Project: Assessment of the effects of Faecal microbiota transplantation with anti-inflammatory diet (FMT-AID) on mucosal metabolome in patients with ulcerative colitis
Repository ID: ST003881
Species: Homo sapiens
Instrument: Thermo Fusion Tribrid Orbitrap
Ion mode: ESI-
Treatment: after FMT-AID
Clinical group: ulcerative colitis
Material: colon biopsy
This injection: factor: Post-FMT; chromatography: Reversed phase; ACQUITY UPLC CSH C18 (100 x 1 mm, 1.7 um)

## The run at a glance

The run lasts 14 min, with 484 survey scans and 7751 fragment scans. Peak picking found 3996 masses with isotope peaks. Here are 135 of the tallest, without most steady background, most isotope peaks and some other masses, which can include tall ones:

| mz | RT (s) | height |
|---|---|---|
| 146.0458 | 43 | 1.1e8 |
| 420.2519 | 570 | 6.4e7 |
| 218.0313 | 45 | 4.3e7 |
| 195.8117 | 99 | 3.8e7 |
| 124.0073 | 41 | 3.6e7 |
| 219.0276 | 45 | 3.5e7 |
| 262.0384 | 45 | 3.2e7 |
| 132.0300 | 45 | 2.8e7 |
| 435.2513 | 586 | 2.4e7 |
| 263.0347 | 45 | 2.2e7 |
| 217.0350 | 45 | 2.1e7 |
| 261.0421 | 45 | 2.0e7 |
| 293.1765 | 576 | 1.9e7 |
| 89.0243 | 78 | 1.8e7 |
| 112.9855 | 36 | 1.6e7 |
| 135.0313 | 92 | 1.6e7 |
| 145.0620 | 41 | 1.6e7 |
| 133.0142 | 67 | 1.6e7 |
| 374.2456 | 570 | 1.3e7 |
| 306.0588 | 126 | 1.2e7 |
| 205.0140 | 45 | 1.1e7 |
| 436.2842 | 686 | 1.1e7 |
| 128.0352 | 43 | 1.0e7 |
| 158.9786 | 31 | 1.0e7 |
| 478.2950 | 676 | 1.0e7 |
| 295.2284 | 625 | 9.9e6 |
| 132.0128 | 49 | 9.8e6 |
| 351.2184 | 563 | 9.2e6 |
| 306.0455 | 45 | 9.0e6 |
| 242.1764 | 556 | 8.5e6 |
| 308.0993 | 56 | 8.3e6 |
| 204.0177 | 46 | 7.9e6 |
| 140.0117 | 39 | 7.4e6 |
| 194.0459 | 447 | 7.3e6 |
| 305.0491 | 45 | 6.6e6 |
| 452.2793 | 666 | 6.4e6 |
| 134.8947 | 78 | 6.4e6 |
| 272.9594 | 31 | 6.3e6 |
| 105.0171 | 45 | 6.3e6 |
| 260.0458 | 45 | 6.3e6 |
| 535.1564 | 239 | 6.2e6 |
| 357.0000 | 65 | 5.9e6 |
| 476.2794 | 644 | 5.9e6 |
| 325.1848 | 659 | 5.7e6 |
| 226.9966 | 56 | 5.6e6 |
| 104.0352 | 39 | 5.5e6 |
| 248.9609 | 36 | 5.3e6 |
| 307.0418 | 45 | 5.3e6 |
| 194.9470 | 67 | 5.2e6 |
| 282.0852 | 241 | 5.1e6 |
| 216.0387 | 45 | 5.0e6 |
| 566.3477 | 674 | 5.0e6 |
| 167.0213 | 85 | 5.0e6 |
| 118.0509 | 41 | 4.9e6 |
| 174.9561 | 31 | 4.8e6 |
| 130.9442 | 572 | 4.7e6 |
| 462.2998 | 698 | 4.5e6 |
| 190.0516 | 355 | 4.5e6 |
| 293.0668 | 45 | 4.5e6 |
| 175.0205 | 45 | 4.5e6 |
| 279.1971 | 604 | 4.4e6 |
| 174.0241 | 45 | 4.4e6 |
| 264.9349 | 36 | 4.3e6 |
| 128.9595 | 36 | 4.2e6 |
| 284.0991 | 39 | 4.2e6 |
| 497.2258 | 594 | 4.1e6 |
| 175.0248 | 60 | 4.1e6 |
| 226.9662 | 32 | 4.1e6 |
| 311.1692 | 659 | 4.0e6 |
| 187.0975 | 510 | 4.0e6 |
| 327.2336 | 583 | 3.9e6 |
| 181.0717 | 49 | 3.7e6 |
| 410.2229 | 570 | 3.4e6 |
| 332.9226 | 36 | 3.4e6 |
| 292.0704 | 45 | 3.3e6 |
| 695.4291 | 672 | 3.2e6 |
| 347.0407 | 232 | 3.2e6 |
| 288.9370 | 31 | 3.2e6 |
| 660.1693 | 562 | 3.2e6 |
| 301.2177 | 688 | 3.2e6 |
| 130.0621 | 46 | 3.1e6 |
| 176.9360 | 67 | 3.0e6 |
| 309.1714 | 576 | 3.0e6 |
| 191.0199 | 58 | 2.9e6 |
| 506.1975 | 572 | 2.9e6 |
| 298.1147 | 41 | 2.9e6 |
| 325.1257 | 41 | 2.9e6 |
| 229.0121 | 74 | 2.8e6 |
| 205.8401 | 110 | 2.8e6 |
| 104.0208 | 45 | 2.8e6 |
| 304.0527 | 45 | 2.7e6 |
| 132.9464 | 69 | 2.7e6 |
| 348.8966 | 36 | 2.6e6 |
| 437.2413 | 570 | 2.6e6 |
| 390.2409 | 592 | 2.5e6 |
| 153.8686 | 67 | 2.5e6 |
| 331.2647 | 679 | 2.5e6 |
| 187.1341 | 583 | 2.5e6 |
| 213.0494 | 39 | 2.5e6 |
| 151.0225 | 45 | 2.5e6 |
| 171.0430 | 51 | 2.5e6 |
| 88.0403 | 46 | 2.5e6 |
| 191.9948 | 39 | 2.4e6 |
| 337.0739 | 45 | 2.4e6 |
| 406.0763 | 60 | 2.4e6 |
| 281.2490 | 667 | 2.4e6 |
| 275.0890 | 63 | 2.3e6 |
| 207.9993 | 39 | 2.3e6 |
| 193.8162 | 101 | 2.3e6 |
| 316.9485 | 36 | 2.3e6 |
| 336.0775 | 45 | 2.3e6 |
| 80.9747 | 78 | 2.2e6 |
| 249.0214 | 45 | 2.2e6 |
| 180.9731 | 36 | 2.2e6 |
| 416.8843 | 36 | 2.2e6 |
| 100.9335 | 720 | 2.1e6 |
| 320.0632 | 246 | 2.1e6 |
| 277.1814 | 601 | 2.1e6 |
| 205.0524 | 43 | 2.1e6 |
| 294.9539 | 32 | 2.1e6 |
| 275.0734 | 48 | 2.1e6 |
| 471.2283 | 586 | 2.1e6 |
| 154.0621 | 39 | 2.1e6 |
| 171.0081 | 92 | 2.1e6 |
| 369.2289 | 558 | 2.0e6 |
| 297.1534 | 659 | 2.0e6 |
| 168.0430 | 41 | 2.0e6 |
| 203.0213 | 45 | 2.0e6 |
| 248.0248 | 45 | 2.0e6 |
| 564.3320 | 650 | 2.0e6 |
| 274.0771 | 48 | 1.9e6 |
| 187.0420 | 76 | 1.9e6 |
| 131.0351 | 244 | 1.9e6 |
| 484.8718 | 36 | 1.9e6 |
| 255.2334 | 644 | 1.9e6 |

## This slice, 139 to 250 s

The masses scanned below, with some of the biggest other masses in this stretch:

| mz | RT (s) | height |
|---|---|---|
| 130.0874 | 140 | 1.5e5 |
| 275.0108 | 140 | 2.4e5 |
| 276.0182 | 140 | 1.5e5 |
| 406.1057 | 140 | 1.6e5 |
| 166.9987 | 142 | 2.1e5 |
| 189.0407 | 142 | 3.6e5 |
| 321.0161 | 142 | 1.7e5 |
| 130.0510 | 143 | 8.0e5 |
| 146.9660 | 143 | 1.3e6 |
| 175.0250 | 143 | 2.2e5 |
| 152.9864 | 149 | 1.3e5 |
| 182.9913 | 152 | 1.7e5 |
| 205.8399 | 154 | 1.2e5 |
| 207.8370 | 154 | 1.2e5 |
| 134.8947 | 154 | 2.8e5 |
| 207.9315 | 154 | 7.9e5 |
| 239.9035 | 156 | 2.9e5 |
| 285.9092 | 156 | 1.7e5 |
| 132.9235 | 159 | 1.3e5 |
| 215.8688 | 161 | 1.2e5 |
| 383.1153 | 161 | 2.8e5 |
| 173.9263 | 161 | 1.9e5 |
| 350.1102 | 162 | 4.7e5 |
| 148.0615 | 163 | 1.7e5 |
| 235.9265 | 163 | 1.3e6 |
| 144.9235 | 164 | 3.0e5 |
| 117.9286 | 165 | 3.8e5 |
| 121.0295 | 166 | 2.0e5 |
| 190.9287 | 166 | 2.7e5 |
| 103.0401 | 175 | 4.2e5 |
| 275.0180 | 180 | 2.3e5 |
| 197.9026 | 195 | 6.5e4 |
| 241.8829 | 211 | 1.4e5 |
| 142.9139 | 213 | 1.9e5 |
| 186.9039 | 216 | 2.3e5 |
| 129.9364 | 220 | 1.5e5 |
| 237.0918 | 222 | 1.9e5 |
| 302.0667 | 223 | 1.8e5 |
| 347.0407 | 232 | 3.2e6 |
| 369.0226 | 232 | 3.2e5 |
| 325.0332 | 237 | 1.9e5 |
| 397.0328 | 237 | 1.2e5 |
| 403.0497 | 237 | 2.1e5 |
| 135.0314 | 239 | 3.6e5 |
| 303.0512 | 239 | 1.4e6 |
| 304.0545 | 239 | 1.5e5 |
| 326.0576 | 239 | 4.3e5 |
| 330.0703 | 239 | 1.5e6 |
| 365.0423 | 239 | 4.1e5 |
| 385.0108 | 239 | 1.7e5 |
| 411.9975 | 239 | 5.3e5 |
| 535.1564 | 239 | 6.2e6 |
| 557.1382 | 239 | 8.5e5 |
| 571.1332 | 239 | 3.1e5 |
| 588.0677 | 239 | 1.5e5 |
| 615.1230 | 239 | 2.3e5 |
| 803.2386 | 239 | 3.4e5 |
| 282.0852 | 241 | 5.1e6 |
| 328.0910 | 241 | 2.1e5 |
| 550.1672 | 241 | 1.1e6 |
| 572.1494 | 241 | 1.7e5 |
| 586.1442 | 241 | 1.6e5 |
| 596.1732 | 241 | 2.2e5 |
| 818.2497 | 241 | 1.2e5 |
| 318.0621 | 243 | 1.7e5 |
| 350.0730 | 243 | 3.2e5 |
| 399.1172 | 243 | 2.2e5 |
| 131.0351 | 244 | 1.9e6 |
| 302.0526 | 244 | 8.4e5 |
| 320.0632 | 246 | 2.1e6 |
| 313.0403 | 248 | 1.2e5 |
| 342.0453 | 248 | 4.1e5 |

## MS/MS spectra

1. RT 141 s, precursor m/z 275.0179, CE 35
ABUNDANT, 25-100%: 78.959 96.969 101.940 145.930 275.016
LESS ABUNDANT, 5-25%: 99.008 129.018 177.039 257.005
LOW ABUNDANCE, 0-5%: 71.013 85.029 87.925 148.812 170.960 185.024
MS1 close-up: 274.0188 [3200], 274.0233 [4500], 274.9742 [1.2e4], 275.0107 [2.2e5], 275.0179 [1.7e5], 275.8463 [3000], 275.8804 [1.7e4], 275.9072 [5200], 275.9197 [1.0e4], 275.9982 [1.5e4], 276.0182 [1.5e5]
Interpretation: Composition C6H12O10P-; not identified further. (p = 1.00). Class: Organooxygen compounds.
Peak assignments:
  m/z 78.959 O3P-
  m/z 96.969 H2O4P-
  m/z 99.008 C4H3O3-
  m/z 129.018 C5H5O4-
  m/z 177.039 C6H9O6- loss of H3PO4
  m/z 257.005 C6H10O9P- loss of H2O
  m/z 275.016 C6H12O10P- precursor

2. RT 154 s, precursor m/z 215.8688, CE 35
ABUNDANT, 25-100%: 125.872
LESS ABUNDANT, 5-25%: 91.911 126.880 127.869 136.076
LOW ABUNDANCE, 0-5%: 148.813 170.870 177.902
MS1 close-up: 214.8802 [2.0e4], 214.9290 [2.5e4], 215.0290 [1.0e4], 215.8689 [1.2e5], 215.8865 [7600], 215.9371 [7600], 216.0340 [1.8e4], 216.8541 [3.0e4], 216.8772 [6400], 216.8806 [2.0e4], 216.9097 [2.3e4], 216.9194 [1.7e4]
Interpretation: Likely inorganic or metal-containing ion. (p = 0.80)

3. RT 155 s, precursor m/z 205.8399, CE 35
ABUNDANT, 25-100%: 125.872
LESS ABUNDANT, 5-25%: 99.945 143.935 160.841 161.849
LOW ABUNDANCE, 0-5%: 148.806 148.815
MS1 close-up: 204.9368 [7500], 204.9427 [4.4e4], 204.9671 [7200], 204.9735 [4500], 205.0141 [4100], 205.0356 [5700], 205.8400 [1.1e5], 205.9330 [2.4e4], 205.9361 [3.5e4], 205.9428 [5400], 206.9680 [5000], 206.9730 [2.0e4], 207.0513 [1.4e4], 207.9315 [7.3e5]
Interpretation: Likely inorganic or metal-containing ion. (p = 0.80)

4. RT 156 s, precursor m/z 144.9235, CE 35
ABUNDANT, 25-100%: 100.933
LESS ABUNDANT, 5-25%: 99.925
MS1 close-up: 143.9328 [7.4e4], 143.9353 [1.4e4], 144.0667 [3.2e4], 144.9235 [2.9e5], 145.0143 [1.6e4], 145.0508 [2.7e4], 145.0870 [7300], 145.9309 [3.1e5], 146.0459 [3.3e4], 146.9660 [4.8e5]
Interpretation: Likely inorganic or metal-containing ion. (p = 0.80)

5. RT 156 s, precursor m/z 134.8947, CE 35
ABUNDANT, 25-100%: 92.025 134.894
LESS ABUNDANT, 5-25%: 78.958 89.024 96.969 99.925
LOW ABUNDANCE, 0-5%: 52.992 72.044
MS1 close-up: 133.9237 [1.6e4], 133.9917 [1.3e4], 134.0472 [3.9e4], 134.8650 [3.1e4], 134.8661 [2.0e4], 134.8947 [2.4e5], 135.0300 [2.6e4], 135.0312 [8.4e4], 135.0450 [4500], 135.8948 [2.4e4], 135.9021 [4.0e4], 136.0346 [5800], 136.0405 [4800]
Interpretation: Unknown.

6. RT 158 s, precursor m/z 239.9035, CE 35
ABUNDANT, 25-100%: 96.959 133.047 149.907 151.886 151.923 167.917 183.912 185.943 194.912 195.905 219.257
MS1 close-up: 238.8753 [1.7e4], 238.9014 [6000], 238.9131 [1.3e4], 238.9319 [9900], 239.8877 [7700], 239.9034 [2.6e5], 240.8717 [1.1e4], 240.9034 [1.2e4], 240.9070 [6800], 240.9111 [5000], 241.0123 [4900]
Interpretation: Likely inorganic or metal-containing ion. (p = 0.65)

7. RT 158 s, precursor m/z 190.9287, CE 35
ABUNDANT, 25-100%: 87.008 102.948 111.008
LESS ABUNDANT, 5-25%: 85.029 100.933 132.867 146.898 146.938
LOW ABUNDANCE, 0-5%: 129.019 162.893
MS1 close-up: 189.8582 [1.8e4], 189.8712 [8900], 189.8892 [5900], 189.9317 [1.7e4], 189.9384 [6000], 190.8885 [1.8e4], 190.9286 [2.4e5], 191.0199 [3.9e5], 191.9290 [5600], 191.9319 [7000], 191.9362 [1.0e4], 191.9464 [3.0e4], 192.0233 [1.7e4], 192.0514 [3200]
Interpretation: Likely inorganic or metal-containing ion. (p = 0.80) The spectrum may be mixed.

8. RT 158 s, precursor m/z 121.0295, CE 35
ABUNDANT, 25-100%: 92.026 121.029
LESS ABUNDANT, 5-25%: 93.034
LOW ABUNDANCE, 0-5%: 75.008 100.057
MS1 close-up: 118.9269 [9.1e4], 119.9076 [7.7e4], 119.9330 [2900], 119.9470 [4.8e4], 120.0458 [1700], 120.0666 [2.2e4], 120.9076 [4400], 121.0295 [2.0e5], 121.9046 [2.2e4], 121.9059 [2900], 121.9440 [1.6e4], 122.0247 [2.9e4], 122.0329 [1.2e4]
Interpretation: Tentatively 4-hydroxybenzaldehyde, O=Cc1ccc(O)cc1 or a related isomer (C7H6O2, [M-H]-). (p = 0.64). Class: Organooxygen compounds.
Possible structures for C7H6O2 [M-H]- (probability):
  4-hydroxybenzaldehyde, O=Cc1ccc(O)cc1: 50%
  3-Hydroxybenzaldehyde, O=Cc1cccc(O)c1: 18%
  3-(hydroxymethylidene)cyclopenta-1,4-diene-1-carbaldehyde, O=CC1=CC(=CO)C=C1: 4%
  not listed: 28%
Peak assignments:
  m/z 92.026 C6H4O-•
  m/z 93.034 C6H5O- loss of CO
  m/z 121.029 C7H5O2- precursor

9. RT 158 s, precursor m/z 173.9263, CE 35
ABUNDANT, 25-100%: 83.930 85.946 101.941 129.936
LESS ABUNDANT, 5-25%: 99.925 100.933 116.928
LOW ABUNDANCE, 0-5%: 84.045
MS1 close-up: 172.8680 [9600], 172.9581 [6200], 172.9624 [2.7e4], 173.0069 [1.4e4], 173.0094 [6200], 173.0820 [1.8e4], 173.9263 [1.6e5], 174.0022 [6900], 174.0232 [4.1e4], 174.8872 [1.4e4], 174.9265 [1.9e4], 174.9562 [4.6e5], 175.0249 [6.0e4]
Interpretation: Likely inorganic or metal-containing ion. (p = 0.80)

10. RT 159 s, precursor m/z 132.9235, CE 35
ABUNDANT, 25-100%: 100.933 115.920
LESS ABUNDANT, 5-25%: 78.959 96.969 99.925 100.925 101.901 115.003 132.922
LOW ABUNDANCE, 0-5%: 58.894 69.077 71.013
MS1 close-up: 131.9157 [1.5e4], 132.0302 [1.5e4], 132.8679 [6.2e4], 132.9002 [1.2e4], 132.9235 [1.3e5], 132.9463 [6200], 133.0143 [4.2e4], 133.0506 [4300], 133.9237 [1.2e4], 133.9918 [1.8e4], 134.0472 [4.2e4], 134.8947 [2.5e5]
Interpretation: Likely inorganic or metal-containing ion. (p = 0.80) The spectrum may be mixed.

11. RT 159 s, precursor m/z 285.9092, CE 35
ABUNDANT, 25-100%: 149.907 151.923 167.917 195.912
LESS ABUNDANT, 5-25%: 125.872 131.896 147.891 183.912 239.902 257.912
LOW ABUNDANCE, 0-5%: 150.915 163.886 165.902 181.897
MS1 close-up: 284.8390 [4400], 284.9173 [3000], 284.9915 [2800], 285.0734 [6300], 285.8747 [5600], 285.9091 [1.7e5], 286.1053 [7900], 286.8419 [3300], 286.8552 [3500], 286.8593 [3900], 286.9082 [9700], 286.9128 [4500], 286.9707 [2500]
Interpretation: Likely inorganic or metal-containing ion. (p = 0.80)

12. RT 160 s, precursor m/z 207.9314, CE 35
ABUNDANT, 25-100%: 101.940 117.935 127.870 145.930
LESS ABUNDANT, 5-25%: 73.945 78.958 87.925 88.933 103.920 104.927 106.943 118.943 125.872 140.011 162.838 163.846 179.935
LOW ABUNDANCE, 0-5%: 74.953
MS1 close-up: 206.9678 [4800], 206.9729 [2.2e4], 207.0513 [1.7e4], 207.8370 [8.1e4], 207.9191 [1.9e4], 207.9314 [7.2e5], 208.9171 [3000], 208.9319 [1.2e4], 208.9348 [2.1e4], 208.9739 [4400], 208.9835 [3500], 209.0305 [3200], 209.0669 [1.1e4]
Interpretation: Likely inorganic or metal-containing ion. (p = 0.80)

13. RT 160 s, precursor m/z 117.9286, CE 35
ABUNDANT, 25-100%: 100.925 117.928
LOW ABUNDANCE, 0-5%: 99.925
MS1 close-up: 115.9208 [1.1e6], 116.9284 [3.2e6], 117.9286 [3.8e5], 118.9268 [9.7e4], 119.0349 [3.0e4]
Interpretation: Likely inorganic or metal-containing ion. A better scan would help confirm this. (p = 0.78)

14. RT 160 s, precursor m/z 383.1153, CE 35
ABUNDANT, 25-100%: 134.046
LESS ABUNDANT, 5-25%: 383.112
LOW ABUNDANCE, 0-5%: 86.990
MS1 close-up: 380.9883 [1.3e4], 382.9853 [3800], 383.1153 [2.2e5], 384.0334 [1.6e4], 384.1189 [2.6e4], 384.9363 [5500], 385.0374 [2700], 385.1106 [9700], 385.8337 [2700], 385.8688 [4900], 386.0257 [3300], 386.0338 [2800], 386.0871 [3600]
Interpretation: S-adenosylhomocysteine, C14H20N6O5S, [M-H]-, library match (level 2). SMILES Nc1ncnc2c1ncn2C1OC(CSCCC(N)C(=O)O)C(O)C1O. Class: 5-deoxyribonucleosides.
Peak assignments:
  m/z 86.990 C3H3OS-
  m/z 134.046 C5H4N5- deprotonated adenine
  m/z 383.112 C14H19N6O5S- precursor

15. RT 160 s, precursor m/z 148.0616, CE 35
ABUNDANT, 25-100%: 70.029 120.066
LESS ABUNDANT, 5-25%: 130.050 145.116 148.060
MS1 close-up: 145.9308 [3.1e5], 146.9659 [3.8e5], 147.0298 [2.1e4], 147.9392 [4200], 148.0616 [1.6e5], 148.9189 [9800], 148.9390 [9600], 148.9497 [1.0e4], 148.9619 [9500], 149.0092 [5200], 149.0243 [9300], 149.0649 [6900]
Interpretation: Best ion formula, uncertain: C5H10NO4-. (p = 0.78).
Possible structures for C5H11NO4 [M-H]- (probability):
  N-[1,3-dihydroxy-2-(hydroxymethyl)propan-2-yl]formamide, O=CNC(CO)(CO)CO: 36%
  N-(2,3,4-trihydroxybutyl)formamide, O=CNCC(O)C(O)CO: 10%
  N-(1,3,4-trihydroxybutan-2-yl)formamide, O=CNC(CO)C(O)CO: 4%
  not listed: 50%
Peak assignments:
  m/z 70.029 C3H4NO- loss of C2H6O3
  m/z 120.066 C4H10NO3- loss of CO
  m/z 130.050 C5H8NO3- loss of H2O
  m/z 148.060 C5H10NO4- precursor

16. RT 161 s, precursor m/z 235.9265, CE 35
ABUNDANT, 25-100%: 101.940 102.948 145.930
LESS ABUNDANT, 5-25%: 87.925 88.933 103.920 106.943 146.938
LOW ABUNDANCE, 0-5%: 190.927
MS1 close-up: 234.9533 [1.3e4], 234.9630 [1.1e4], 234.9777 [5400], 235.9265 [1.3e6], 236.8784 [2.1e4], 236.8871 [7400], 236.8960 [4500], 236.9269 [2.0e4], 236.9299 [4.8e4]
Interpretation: Likely inorganic or metal-containing ion. (p = 0.80)

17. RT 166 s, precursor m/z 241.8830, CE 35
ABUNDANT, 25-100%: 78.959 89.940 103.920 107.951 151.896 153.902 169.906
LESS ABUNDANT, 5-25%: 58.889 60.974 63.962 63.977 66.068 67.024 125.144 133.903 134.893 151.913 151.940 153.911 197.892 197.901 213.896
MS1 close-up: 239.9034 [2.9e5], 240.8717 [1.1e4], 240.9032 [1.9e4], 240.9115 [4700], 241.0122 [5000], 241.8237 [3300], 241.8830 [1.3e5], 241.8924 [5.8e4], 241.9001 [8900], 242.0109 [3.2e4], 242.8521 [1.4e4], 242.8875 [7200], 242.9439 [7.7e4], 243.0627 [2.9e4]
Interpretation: Likely inorganic or metal-containing ion. (p = 0.80)

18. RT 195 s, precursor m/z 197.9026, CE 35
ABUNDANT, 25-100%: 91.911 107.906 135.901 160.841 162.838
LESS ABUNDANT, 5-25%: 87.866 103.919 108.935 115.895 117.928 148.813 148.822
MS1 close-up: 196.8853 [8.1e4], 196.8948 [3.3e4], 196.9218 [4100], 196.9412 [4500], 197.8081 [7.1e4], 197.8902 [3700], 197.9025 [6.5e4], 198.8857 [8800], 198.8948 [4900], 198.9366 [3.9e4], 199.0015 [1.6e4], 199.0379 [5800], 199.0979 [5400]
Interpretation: Likely inorganic or metal-containing ion. (p = 0.80) The spectrum may be mixed.

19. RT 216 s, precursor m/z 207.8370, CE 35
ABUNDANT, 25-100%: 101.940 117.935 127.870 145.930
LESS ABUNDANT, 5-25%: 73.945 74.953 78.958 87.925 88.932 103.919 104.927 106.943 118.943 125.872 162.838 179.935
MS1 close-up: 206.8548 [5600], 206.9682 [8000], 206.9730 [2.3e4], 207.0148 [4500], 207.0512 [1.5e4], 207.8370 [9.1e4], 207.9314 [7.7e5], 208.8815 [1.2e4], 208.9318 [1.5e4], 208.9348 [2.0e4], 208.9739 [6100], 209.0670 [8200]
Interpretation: Likely inorganic or metal-containing ion. (p = 0.80) The spectrum may be mixed.

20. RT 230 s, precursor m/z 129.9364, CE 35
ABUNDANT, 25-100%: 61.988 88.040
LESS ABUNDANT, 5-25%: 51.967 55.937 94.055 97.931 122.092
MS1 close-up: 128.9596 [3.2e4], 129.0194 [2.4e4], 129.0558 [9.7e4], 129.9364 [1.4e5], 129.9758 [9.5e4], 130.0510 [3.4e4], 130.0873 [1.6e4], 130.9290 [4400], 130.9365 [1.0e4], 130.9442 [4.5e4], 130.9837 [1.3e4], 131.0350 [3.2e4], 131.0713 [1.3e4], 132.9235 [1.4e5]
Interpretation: No confident match or formula. The spectrum may be mixed.

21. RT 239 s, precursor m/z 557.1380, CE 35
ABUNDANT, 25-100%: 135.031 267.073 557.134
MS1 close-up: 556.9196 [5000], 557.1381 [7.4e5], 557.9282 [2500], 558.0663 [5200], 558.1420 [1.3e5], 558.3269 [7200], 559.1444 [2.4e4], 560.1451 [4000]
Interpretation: Composition C20H22N8NaO10-; not identified further. This ion alone may not settle the call. (p = 0.97).
Peak assignments:
  m/z 135.031 C5H3N4O-
  m/z 557.134 C20H22N8NaO10- precursor

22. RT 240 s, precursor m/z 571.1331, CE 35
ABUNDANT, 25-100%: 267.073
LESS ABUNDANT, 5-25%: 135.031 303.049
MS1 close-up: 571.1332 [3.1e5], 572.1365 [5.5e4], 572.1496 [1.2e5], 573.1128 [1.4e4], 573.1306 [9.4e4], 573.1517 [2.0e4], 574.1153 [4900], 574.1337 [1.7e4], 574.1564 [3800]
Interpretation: Composition C20H24ClN8O10-; not identified further. This ion alone may not settle the call. (p = 0.97).
Peak assignments:
  m/z 135.031 C5H3N4O-

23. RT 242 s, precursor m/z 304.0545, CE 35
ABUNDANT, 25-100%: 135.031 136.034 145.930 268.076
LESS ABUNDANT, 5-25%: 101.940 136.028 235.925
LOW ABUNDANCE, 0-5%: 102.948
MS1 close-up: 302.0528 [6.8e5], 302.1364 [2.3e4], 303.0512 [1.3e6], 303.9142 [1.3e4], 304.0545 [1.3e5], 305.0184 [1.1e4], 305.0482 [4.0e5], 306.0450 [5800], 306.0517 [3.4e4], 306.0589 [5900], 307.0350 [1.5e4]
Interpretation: Composition C10H12ClN4O5-; not identified further. What was isolated is the M+1 isotope of that ion.

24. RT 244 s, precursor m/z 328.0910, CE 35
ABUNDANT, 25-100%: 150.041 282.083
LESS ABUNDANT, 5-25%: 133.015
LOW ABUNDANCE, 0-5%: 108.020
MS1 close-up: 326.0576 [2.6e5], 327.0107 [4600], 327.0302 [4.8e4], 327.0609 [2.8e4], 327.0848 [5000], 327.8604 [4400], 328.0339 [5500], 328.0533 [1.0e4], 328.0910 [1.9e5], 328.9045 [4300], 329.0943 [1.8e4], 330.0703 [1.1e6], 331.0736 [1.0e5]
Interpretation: Composition C11H14N5O7-; not identified further. (p = 1.00). Class: Purine nucleosides.
Peak assignments:
  m/z 150.041 C5H4N5O-
  m/z 282.083 C10H12N5O5- loss of CH2O2

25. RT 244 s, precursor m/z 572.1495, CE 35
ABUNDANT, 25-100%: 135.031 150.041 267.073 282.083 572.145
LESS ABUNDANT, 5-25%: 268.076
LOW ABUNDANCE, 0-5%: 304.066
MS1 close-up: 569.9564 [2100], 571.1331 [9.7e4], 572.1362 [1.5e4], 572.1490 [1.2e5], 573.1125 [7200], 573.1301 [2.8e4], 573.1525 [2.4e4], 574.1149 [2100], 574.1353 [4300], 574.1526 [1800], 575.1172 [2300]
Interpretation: Not annotated.

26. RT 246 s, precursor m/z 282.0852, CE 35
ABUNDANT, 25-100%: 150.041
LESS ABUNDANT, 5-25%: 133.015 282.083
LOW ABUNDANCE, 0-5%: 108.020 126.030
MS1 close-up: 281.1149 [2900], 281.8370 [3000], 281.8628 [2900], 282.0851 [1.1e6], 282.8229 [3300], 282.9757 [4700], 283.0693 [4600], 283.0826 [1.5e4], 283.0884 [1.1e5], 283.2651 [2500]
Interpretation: Elutes with scan 24, and the two masses fit one molecule, C10H13N5O5, as [M+HCOO]- there and [M-H]- here. Neutral formula C10H13N5O5 ([M-H]-); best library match Guanosine, SMILES N=c1nc(O)c2ncn(C3OC(CO)C(O)C3O)c2[nH]1.
Peak assignments:
  m/z 108.020 C4H2N3O-
  m/z 126.030 C4H4N3O2-
  m/z 150.041 C5H4N5O- (*n1cnc2c(O)nc(=N)[nH]c21)
  m/z 282.083 C10H12N5O5- precursor

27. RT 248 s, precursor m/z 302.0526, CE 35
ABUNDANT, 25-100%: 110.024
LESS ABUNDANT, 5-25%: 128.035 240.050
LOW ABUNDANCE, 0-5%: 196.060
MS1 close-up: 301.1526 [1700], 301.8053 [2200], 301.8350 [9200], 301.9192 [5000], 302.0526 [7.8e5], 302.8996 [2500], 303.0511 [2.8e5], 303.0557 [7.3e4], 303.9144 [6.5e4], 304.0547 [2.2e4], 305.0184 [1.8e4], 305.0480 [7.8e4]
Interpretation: Ion C11H12NO9-, likely [M-H]- of C11H13NO9; structure open. (p = 0.98).
Possible structures for C11H13NO9 [M-H]- (probability):
  O=C(O)CCC(C(=O)O)N1C(=O)CC(O)(CC(=O)O)C1=O: 12%
  O=C(O)C=C(CC(=O)NC(CCC(=O)O)C(=O)O)C(=O)O (in silico): 11%
  not listed: 77%
Peak assignments:
  m/z 110.024 C5H4NO2-
  m/z 128.035 C5H6NO3-
  m/z 240.050 C10H10NO6- loss of CH2O3

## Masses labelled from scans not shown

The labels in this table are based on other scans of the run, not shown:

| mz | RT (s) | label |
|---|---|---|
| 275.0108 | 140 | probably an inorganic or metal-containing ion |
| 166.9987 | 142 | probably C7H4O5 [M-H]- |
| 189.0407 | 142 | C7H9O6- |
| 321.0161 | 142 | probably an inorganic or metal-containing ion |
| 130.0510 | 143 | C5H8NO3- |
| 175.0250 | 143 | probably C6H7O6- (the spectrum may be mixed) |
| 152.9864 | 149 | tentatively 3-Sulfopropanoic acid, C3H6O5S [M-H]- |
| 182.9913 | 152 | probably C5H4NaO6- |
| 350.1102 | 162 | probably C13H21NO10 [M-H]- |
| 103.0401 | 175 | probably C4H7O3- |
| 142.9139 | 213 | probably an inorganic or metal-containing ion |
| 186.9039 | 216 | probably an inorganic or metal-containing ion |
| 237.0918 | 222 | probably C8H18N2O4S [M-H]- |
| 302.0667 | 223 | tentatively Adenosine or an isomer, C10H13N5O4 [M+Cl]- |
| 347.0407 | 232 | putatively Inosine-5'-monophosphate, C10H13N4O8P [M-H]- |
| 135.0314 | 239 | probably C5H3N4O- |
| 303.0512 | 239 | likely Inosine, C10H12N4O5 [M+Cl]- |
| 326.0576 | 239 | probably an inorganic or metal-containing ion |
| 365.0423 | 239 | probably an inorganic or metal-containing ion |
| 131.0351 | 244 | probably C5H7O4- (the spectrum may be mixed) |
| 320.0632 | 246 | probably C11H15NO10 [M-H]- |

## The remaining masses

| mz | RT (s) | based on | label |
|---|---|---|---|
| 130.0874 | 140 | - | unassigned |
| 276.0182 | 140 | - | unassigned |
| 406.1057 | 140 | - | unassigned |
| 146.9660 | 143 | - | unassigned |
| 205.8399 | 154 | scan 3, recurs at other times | probably an inorganic or metal-containing ion (perhaps background, or a peak's tail) |
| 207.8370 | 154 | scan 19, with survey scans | probably an isotope peak of 205.8399 |
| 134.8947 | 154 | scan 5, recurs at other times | unassigned (perhaps background, or a peak's tail) |
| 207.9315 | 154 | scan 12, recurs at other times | probably an inorganic or metal-containing ion (perhaps background, or a peak's tail) |
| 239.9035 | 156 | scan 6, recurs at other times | probably an inorganic or metal-containing ion (perhaps background, or a peak's tail) |
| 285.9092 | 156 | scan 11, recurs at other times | probably an inorganic or metal-containing ion (perhaps background, or a peak's tail) |
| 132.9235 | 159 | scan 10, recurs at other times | probably an inorganic or metal-containing ion (perhaps background, or a peak's tail) |
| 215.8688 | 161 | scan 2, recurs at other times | probably an inorganic or metal-containing ion (perhaps background, or a peak's tail) |
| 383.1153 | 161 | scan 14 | putatively S-adenosylhomocysteine, C14H20N6O5S [M-H]- |
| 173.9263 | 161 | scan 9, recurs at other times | probably an inorganic or metal-containing ion (perhaps background, or a peak's tail) |
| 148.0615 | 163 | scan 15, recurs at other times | tentatively C5H10NO4- (perhaps background, or a peak's tail) |
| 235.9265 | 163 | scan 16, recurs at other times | probably an inorganic or metal-containing ion (perhaps background, or a peak's tail) |
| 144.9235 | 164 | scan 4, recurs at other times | probably an inorganic or metal-containing ion (perhaps background, or a peak's tail) |
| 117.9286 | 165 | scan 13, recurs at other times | probably an inorganic or metal-containing ion (perhaps background, or a peak's tail) |
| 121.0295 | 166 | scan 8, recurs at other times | tentatively 4-hydroxybenzaldehyde or an isomer, C7H6O2 [M-H]- (perhaps background, or a peak's tail) |
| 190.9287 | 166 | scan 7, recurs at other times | probably an inorganic or metal-containing ion (perhaps background, or a peak's tail) |
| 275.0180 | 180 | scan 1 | C6H12O10P- |
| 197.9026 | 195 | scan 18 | probably an inorganic or metal-containing ion |
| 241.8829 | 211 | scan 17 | probably an inorganic or metal-containing ion |
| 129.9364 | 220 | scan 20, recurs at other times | unassigned (perhaps background, or a peak's tail) |
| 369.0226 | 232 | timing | probably [M+Na-2H]- of the molecule that gives 347.0407 (putatively Inosine-5'-monophosphate) |
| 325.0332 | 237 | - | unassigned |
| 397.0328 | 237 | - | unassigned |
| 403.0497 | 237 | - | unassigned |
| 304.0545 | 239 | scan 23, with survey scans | probably an isotope peak of 303.0512 |
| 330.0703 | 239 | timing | probably [M+NO3]- of the molecule that gives 303.0512 (likely Inosine) |
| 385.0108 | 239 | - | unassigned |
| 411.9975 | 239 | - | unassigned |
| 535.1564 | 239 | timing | probably [2M-H]- of the molecule that gives 303.0512 (likely Inosine) |
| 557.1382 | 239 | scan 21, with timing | probably [2M+Na-2H]- of the molecule that gives 303.0512 (likely Inosine) |
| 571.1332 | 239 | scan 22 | probably C20H24ClN8O10- |
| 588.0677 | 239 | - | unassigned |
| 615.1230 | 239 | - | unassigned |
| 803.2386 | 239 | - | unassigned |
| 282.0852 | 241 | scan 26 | putatively Guanosine, C10H13N5O5 [M-H]- |
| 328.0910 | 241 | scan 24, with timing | probably [M+HCOO]- of the molecule that gives 282.0852 (putatively Guanosine) |
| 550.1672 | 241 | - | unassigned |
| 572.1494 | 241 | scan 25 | unassigned |
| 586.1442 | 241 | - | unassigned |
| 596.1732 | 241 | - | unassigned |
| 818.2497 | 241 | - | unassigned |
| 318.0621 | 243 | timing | probably [M+Cl]- of the molecule that gives 282.0852 (putatively Guanosine) |
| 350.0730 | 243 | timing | probably [M-H+HCOONa]- of the molecule that gives 282.0852 (putatively Guanosine) |
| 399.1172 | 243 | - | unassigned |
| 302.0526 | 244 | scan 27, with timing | probably [M-H-H2O]- of the molecule that gives 320.0632 (C11H15NO10) |
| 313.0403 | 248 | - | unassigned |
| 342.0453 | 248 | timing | probably [M+Na-2H]- of the molecule that gives 320.0632 (C11H15NO10) |

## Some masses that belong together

- At 232 s, 2 masses probably come from one molecule, putatively Inosine-5'-monophosphate (C10H13N4O8P): 347.0407 [M-H]- and 369.0226 [M+Na-2H]-.
- At 239 s, 4 masses probably come from one molecule, likely Inosine (C10H12N4O5): 303.0512 [M+Cl]-, 330.0703 [M+NO3]-, 535.1564 [2M-H]- and 557.1382 [2M+Na-2H]-.
- At 241 s, 4 masses probably come from one molecule, putatively Guanosine (C10H13N5O5): 282.0852 [M-H]-, 328.0910 [M+HCOO]-, 318.0621 [M+Cl]- and 350.0730 [M-H+HCOONa]-.
- At 246 s, 3 masses probably come from one molecule, C11H15NO10: 320.0632 [M-H]-, 342.0453 [M+Na-2H]- and 302.0526 [M-H-H2O]-.